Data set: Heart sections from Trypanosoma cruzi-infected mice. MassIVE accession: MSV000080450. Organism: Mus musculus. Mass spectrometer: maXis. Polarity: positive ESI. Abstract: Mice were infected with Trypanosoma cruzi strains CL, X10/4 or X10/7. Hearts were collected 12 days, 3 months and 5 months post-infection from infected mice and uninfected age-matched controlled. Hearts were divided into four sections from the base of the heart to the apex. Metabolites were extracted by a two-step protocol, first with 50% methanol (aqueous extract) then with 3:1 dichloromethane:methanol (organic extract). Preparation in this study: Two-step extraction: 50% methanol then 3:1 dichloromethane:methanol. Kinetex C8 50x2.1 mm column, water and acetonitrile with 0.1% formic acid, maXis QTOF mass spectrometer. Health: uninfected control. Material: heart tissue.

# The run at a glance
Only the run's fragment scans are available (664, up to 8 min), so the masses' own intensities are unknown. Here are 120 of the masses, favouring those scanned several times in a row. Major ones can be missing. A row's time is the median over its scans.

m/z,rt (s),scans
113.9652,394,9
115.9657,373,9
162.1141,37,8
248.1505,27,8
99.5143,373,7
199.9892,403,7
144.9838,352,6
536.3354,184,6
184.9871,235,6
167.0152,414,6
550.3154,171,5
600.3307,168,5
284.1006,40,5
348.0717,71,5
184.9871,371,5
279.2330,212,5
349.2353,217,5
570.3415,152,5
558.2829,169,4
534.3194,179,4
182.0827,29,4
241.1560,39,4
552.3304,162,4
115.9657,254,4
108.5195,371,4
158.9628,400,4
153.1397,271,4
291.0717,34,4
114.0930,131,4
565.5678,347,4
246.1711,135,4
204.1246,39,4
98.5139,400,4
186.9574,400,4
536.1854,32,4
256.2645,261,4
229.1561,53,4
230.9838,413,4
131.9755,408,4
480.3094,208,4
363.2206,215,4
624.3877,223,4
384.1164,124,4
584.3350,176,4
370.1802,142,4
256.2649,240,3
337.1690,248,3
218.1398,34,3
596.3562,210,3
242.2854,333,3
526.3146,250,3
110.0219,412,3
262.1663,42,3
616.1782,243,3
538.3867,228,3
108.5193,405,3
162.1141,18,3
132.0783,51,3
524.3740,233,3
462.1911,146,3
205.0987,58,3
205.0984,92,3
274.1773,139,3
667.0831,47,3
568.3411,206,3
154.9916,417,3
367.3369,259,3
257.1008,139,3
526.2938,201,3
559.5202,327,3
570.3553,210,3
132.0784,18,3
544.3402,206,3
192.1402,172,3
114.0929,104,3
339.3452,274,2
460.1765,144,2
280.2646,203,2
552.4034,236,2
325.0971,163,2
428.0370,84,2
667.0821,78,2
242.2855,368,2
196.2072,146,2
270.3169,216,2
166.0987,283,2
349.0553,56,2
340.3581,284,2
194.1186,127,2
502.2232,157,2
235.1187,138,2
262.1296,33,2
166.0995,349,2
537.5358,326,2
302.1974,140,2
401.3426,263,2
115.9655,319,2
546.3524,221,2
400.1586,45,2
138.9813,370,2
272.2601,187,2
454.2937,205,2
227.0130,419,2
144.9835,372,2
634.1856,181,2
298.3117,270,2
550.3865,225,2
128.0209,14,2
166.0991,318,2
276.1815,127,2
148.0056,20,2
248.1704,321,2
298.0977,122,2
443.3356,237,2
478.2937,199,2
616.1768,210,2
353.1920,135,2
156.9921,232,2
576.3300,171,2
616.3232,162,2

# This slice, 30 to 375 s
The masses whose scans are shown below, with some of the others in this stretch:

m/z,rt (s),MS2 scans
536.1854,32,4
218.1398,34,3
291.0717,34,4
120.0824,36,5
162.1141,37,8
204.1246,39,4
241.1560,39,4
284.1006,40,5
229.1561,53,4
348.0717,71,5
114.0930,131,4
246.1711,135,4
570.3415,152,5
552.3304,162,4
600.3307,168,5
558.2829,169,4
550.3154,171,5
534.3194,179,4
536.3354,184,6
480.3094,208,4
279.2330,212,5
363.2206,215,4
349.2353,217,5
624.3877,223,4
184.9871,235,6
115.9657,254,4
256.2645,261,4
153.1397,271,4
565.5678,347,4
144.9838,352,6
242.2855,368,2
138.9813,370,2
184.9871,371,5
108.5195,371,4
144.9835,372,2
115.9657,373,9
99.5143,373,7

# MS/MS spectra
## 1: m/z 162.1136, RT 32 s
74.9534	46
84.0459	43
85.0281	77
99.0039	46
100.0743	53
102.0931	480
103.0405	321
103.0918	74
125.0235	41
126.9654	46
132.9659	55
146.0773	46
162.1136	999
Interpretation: The ion is C7H16NO3+.
Assigned peaks:
  162.1136: precursor
  103.0405: C4H7O3+ (C3H9N lost)
  102.0931: C5H12NO+ (C2H4O2 lost)
  85.0281: C4H5O2+
  84.0459: C4H6NO+

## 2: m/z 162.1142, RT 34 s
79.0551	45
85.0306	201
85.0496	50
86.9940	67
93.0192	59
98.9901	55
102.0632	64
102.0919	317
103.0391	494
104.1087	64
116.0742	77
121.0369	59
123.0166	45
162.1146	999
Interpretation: The ion is C7H16NO3+. Likely class: Organonitrogen compounds.
Assigned peaks:
  162.1146: precursor
  104.1087: C5H14NO+ (C2H2O2 lost)
  103.0391: C4H7O3+ (C3H9N lost)
  102.0919: C5H12NO+ (C2H4O2 lost)
  85.0306: C4H5O2+
  79.0551: C6H7+

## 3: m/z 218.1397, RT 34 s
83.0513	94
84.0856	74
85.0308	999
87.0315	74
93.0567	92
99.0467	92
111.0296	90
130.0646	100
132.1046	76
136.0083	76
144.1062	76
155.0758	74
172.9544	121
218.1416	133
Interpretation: The ion is C10H20NO4+.
Assigned peaks:
  218.1416: precursor
  132.1046: C6H14NO2+ (C4H6O2 lost)
  99.0467: C5H7O2+
  93.0567: C3H9O3+
  85.0308: C4H5O2+
  83.0513: C5H7O+

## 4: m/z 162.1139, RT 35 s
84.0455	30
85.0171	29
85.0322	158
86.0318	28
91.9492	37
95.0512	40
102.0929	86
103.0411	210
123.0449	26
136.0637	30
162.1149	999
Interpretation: The ion is C7H16NO3+. Likely class: Organonitrogen compounds.
Assigned peaks:
  162.1149: precursor
  103.0411: C4H7O3+ (C3H9N lost)
  102.0929: C5H12NO+ (C2H4O2 lost)
  95.0512: C6H7O+
  84.0455: C4H6NO+

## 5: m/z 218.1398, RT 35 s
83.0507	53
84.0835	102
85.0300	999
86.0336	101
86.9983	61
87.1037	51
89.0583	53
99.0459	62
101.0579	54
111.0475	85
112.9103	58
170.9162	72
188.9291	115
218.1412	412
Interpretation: The ion is C10H20NO4+.
Assigned peaks:
  218.1412: precursor
  99.0459: C5H7O2+
  85.0300: C4H5O2+
  84.0835: C5H10N+
  83.0507: C5H7O+

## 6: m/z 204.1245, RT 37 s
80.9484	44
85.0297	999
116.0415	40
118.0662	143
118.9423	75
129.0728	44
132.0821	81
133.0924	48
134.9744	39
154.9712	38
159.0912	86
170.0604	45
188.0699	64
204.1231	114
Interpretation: The ion is C9H18NO4+.
Assigned peaks:
  204.1231: precursor
  132.0821: C9H10N+
  118.0662: C8H8N+
  85.0297: C4H5O2+

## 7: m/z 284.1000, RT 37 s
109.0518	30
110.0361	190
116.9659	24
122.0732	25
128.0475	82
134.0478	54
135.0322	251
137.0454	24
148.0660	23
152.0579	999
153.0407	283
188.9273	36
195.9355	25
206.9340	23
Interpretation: Likely formula C10H13N5O5 ([M+H]+, ion C10H14N5O5+). Likely class: Purine nucleosides.
Structure candidates for C10H13N5O5 [M+H]+, most likely first:
  Guanosine, Nc1nc2c(ncn2C2OC(CO)C(O)C2O)c(=O)[nH]1, p=0.42
  other, p=0.58
Assigned peaks:
  153.0407: C5H5N4O2+
  152.0579: C5H6N5O+
  135.0322: C5H3N4O+
  128.0475: C4H6N3O2+
  110.0361: C4H4N3O+

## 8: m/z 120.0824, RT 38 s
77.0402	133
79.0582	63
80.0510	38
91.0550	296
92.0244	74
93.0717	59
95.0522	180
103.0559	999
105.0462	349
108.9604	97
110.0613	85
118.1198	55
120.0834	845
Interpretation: The ion is C8H10N+.
Assigned peaks:
  120.0834: precursor
  103.0559: C8H7+ (NH3 lost)
  93.0717: C7H9+ (HCN lost)
  91.0550: C7H7+ (CH3N lost)
  77.0402: C6H5+ (C2H5N lost)

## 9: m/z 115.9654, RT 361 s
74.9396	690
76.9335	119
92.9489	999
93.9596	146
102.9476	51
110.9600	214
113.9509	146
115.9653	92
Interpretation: Reads as inorganic or metal-containing ion.

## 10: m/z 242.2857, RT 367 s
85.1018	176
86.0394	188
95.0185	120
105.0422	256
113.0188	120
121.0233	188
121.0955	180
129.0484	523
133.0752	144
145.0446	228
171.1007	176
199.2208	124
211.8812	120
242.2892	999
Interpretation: Tentative composition C16H36N+. A better scan would help confirm this. Some main peaks are unassigned, so the spectrum may be mixed.

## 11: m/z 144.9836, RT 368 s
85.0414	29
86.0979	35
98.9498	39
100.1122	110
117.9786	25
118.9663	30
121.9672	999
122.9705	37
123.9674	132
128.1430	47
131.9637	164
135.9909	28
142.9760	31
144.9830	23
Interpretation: Tentative composition C5H2N2NaS+. A better scan would help confirm this. Some main peaks are unassigned, so the spectrum may be mixed.

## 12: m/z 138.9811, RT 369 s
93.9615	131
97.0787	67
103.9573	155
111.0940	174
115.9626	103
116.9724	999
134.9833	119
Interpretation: Reads as inorganic or metal-containing ion.

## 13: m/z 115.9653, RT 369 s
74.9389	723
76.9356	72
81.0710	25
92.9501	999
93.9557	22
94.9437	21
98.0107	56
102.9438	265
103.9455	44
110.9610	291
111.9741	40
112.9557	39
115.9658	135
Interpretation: Reads as inorganic or metal-containing ion.

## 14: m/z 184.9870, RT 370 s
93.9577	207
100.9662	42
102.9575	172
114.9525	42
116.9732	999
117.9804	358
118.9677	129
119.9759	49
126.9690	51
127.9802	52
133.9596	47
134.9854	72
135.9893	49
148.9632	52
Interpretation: Reads as inorganic or metal-containing ion.

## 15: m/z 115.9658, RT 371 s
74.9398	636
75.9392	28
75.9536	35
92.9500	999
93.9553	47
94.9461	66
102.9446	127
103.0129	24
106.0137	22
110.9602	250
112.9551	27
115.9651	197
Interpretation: Reads as inorganic or metal-containing ion.

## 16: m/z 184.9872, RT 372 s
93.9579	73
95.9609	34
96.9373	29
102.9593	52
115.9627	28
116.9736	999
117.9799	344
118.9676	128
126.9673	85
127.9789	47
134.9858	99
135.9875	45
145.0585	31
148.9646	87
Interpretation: Reads as inorganic or metal-containing ion.

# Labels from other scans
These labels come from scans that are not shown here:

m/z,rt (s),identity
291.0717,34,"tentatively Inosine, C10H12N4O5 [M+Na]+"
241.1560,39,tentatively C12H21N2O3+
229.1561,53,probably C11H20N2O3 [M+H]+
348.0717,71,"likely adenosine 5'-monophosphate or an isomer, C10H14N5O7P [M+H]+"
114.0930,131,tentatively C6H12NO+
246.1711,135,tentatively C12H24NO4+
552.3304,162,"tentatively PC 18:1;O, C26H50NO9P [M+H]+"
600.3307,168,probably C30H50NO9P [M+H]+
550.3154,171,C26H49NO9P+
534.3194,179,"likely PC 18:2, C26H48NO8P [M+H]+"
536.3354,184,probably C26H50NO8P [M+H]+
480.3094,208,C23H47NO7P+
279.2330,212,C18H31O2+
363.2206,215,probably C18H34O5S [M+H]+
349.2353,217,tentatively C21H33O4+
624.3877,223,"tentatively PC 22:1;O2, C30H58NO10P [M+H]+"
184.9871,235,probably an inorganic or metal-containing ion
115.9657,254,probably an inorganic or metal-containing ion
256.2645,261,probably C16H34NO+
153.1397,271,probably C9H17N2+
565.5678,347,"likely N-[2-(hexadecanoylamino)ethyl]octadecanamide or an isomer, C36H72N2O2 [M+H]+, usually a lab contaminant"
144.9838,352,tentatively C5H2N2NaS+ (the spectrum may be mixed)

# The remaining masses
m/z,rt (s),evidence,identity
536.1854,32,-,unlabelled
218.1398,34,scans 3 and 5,C10H20NO4+
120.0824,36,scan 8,C8H10N+
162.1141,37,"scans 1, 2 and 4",C7H16NO3+
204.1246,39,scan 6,C9H18NO4+
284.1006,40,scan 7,probably C10H13N5O5 [M+H]+
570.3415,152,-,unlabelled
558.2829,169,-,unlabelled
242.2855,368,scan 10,tentatively C16H36N+ (the spectrum may be mixed)
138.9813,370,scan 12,probably an inorganic or metal-containing ion
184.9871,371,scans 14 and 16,probably an inorganic or metal-containing ion
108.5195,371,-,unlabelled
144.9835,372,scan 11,tentatively C5H2N2NaS+ (the spectrum may be mixed)
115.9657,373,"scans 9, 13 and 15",probably an inorganic or metal-containing ion
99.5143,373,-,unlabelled